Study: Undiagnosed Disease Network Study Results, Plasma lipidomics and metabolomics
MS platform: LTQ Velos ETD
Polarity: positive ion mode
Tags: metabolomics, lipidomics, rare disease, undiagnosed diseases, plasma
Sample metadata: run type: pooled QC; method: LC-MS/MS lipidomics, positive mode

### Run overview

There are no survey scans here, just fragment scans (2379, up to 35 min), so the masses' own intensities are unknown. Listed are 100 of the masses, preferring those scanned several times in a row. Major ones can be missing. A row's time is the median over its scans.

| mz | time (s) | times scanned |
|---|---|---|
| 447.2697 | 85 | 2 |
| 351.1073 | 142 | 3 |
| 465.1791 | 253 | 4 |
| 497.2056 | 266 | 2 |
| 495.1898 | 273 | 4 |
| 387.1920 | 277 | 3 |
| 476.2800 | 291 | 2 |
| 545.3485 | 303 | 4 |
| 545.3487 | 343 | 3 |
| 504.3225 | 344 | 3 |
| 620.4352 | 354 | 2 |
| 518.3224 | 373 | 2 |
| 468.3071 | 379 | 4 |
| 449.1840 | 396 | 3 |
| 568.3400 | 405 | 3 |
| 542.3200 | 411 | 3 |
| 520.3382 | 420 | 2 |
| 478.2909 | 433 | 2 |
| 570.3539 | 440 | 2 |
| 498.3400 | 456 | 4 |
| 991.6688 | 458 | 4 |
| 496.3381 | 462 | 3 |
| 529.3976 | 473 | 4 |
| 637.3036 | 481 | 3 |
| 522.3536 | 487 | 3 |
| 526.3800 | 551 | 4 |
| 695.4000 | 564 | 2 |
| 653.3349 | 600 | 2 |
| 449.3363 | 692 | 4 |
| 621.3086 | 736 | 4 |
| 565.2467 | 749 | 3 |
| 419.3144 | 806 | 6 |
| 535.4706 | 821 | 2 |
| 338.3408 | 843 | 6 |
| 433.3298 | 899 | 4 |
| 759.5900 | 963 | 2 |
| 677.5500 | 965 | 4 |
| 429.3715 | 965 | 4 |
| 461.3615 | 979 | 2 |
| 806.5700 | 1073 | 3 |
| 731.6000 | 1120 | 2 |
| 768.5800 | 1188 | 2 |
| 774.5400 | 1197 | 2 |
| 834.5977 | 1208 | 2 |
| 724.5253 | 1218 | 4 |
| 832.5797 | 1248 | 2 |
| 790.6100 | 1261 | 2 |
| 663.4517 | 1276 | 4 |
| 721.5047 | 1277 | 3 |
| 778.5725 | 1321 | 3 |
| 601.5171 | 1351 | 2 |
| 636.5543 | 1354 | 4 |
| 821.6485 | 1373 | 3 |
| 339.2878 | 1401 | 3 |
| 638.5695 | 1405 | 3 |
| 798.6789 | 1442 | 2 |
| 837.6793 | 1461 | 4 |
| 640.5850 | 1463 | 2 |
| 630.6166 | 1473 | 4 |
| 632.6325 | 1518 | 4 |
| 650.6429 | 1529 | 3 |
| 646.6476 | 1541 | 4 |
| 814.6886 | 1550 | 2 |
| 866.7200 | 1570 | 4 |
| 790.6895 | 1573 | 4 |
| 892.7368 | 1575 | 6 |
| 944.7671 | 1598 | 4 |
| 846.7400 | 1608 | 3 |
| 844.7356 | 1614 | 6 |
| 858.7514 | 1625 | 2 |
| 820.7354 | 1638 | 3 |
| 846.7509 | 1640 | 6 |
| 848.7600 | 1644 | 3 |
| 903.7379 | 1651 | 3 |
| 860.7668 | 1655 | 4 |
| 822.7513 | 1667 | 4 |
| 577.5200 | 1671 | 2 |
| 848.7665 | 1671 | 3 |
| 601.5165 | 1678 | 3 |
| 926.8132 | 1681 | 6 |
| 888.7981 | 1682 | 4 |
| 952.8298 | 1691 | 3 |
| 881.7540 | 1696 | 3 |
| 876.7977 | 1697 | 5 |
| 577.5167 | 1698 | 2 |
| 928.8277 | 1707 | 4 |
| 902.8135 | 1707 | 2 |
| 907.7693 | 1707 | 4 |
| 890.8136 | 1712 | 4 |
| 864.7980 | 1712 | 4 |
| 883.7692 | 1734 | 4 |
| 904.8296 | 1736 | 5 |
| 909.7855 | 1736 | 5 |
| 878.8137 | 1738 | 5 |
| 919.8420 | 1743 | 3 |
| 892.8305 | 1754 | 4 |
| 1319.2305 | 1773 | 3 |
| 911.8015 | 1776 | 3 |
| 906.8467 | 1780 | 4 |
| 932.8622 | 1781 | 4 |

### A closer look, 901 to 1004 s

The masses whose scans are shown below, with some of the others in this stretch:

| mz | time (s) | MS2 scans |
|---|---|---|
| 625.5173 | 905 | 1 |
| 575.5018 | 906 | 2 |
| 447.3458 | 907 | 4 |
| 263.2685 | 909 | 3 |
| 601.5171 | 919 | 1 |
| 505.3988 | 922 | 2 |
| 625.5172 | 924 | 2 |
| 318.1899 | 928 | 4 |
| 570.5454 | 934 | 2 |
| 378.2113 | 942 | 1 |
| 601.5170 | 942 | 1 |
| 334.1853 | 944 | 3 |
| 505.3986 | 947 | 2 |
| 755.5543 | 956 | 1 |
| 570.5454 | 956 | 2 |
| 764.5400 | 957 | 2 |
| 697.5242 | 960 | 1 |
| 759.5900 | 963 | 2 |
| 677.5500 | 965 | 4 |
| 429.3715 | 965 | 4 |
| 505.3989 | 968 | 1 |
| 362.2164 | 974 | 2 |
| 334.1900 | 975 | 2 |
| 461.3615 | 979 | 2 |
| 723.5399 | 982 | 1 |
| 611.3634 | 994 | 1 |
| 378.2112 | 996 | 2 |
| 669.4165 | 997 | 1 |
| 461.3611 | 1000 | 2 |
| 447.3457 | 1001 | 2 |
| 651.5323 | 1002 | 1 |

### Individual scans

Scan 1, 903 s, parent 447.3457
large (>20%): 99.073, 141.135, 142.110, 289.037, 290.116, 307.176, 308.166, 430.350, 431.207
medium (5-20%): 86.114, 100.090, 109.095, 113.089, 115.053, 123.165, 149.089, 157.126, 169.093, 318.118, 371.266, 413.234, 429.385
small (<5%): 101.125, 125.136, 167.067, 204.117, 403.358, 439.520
Best ion formula, uncertain: C28H47O4+. Much of the strong signal is not assigned to this ion.

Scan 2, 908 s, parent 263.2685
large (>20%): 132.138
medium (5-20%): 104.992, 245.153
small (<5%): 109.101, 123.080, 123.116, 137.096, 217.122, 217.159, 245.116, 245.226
Best ion formula, uncertain: C14H35N2O2+. (p = 0.74).
Annotated peaks:
  132.138 C7H18NO+ (loss of C7H17NO)

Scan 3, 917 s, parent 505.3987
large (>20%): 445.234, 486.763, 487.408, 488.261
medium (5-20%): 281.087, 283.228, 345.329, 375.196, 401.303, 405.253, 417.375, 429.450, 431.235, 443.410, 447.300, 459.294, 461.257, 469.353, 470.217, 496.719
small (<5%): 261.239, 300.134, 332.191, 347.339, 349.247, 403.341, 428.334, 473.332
Best ion formula, uncertain: C30H53N2O4+. This scan alone may not settle the call.

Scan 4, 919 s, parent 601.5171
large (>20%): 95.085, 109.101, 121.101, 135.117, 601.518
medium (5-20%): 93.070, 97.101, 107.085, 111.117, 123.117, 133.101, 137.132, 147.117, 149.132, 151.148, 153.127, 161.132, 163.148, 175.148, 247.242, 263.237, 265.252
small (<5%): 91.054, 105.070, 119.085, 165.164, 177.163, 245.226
Likely formula C39H70O5 ([M+H-H2O]+, ion C39H69O4+). (p = 0.84).
Annotated peaks:
  91.054 C7H7+
  93.070 C7H9+
  95.085 C7H11+
  97.101 C7H13+
  105.070 C8H9+
  107.085 C8H11+
  109.101 C8H13+
  111.117 C8H15+
  119.085 C9H11+
  121.101 C9H13+
  123.117 C9H15+
  133.101 C10H13+
  135.117 C10H15+
  137.132 C10H17+
  147.117 C11H15+
  149.132 C11H17+
  151.148 C11H19+
  153.127 C10H17O+
  161.132 C12H17+
  163.148 C12H19+
  165.164 C12H21+
  175.148 C13H19+
  177.163 C13H21+
  245.226 C18H29+
  247.242 C18H31+
  263.237 C18H31O+
  265.252 C18H33O+
  601.518 C39H69O4+ precursor

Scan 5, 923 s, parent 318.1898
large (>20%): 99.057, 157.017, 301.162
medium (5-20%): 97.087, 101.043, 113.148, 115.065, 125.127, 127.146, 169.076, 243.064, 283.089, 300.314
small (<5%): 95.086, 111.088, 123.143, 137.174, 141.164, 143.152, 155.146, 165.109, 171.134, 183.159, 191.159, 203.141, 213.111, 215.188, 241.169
The ion is C15H28NO6+. This scan alone may not settle the call.

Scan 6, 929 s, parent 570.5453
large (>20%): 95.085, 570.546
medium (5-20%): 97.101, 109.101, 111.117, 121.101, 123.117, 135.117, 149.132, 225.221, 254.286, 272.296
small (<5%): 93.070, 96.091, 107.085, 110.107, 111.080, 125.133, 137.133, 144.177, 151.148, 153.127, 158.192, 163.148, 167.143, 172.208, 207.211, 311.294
Small ions: 163.148 C12H19+, 153.127 C10H17O+, 151.148 C11H19+, 149.132 C11H17+, 137.133 C10H17+, 135.117 C10H15+, 125.133 C9H17+, 123.117 C9H15+, 121.101 C9H13+, 111.117 C8H15+, 109.101 C8H13+, 107.085 C8H11+, 97.101 C7H13+, 95.085 C7H11+, 93.070 C7H9+. No formula scored well. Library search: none.

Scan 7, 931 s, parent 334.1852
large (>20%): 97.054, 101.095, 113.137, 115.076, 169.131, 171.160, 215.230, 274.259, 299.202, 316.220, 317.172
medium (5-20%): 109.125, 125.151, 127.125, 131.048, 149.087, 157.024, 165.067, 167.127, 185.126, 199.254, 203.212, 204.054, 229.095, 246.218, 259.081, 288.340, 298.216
Best ion formula, uncertain: C15H28NO7+. This scan alone may not settle the call.

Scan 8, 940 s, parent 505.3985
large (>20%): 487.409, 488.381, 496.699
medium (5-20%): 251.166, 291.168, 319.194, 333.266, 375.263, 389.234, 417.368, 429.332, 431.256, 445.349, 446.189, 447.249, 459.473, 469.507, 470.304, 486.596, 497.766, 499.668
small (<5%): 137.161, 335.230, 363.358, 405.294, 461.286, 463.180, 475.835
Best ion formula, uncertain: C30H53N2O4+. This scan alone may not settle the call.

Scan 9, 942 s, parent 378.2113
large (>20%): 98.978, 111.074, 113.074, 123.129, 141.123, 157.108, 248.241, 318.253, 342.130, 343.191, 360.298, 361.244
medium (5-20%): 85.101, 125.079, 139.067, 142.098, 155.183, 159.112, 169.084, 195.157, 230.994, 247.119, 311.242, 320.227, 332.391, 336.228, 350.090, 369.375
Small ions: 159.112 C7H15N2O2+, 157.108 C6H13N4O+, 85.101 C6H13+. No formula scored well. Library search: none.

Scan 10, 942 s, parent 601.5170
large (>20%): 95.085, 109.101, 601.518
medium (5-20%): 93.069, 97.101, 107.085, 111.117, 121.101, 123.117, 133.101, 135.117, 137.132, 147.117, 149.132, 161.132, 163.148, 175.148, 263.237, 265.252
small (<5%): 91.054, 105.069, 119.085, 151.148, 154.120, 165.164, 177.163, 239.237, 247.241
Likely formula C39H70O5 ([M+H-H2O]+, ion C39H69O4+). (p = 0.83).
Annotated peaks:
  91.054 C7H7+
  93.069 C7H9+
  95.085 C7H11+
  97.101 C7H13+
  105.069 C8H9+
  107.085 C8H11+
  109.101 C8H13+
  111.117 C8H15+
  119.085 C9H11+
  121.101 C9H13+
  123.117 C9H15+
  133.101 C10H13+
  135.117 C10H15+
  137.132 C10H17+
  147.117 C11H15+
  149.132 C11H17+
  151.148 C11H19+
  161.132 C12H17+
  163.148 C12H19+
  165.164 C12H21+
  175.148 C13H19+
  177.163 C13H21+
  239.237 C16H31O+
  247.241 C18H31+
  263.237 C18H31O+
  265.252 C18H33O+
  601.518 C39H69O4+ precursor

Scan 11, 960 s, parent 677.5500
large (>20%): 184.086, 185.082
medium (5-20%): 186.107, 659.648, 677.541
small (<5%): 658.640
Likely inorganic or metal-containing ion. This scan alone may not settle the call. (p = 0.74)

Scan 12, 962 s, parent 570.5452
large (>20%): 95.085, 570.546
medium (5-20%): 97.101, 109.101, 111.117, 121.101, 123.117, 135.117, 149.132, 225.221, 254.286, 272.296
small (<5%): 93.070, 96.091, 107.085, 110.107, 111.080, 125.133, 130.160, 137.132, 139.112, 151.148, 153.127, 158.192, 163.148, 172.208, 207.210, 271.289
Small ions: 163.148 C12H19+, 153.127 C10H17O+, 151.148 C11H19+, 149.132 C11H17+, 137.132 C10H17+, 135.117 C10H15+, 125.133 C9H17+, 123.117 C9H15+, 121.101 C9H13+, 111.117 C8H15+, 109.101 C8H13+, 107.085 C8H11+, 97.101 C7H13+, 95.085 C7H11+, 93.070 C7H9+. No formula scored well. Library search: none.

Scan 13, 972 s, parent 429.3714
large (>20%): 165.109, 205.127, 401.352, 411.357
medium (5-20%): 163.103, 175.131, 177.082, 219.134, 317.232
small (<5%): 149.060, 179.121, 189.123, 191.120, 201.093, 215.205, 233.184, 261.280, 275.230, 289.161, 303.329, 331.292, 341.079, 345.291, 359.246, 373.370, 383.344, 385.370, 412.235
Best ion formula, uncertain: C29H49O2+. Much of the strong signal is not assigned to this ion.

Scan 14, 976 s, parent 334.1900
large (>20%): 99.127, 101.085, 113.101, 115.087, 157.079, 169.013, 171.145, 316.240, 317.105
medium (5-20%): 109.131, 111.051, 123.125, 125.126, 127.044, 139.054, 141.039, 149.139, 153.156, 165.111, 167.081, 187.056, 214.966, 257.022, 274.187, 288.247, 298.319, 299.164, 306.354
Small ions: 149.139 C5H17N4O+, 139.054 C11H7+, 115.087 C5H11N2O+. No formula scored well. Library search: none.

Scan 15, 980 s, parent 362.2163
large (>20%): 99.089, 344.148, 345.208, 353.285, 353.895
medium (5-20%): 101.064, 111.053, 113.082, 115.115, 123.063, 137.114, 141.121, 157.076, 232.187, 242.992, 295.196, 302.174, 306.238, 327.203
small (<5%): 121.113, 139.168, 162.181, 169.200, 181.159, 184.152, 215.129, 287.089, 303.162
The ion is C17H32NO7+. This scan alone may not settle the call.

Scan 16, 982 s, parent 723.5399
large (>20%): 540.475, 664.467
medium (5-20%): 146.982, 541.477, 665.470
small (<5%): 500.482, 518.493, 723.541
A weak lead: SM 34:2;O2, C39H77N2O6P, [M+Na]+. (p = 0.53).
Annotated peaks:
  146.982 C2H5NaO4P+
  664.467 C36H68NNaO6P+ (loss of C3H9N)
  723.541 C39H77N2NaO6P+ precursor

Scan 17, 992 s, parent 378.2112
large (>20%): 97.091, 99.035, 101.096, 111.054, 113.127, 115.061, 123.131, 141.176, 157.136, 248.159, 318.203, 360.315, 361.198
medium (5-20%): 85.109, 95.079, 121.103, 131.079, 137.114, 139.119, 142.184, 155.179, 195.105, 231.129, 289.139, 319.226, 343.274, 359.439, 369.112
Small ions: 155.179 C11H23+, 101.096 C6H13O+. No formula scored well. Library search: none.

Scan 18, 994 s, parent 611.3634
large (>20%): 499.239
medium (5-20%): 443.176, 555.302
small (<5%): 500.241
Best ion formula, uncertain: C40H52O3P+. (p = 0.66). Likely class: Benzene and substituted derivatives.
Annotated peaks:
  443.176 C28H28O3P+ (loss of C12H24)
  499.239 C32H36O3P+ (loss of C8H16)
  555.302 C36H44O3P+ (loss of C4H8)
Candidates for C40H51O3P [M+H]+, with the chance of each:
  CC(C)(C)c1ccc(OP(Oc2ccc(-c3ccccc3)cc2)Oc2ccc(C(C)(C)C)cc2C(C)(C)C)c(C(C)(C)C)c1 (in silico) (0.10)
  none of these (0.90)

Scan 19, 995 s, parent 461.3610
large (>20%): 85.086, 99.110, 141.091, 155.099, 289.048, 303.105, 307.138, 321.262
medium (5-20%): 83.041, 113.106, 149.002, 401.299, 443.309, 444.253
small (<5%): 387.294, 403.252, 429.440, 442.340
Best ion formula, uncertain: C29H49O4+. This scan alone may not settle the call. Much of the strong signal is not assigned to this ion.

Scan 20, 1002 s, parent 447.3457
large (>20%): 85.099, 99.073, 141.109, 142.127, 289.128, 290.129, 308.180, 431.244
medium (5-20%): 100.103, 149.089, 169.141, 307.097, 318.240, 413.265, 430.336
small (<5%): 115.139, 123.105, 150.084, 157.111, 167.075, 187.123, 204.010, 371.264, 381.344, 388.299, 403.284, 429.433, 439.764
Best ion formula, uncertain: C28H47O4+. Much of the strong signal is not assigned to this ion.

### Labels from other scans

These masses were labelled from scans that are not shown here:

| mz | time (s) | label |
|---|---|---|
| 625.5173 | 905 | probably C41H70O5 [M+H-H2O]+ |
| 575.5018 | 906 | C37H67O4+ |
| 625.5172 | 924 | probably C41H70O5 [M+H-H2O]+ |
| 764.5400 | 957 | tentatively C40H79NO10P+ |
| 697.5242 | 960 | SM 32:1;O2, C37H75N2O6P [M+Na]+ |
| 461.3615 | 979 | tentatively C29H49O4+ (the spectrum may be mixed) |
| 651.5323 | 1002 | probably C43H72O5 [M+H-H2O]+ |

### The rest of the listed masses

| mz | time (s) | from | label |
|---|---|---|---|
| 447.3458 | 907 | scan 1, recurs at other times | tentatively C28H47O4+ (the spectrum may be mixed) (perhaps background, or a peak's tail) |
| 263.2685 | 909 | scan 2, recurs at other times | tentatively C14H35N2O2+ (perhaps background, or a peak's tail) |
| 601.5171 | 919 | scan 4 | probably C39H70O5 [M+H-H2O]+ |
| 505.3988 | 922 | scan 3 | tentatively C30H53N2O4+ |
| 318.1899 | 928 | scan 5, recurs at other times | probably C15H28NO6+ (perhaps background, or a peak's tail) |
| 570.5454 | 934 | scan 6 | unknown |
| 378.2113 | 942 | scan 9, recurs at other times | unknown (perhaps background, or a peak's tail) |
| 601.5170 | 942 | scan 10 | probably C39H70O5 [M+H-H2O]+ |
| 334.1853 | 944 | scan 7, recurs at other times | tentatively C15H28NO7+ (perhaps background, or a peak's tail) |
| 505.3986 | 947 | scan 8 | tentatively C30H53N2O4+ |
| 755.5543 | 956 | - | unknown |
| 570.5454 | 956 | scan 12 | unknown |
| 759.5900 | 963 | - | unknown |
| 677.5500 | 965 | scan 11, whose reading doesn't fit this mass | unknown |
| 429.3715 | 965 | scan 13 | tentatively C29H49O2+ (the spectrum may be mixed) |
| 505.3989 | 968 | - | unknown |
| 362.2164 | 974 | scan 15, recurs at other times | probably C17H32NO7+ (perhaps background, or a peak's tail) |
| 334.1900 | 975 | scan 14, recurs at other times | unknown (perhaps background, or a peak's tail) |
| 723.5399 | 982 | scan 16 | tentatively SM 34:2;O2, C39H77N2O6P [M+Na]+ |
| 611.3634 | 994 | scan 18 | tentatively C40H52O3P+ |
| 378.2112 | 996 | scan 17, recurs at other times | unknown (perhaps background, or a peak's tail) |
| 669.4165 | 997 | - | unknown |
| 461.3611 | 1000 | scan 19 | tentatively C29H49O4+ (the spectrum may be mixed) |
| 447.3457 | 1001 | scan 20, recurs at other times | tentatively C28H47O4+ (the spectrum may be mixed) (perhaps background, or a peak's tail) |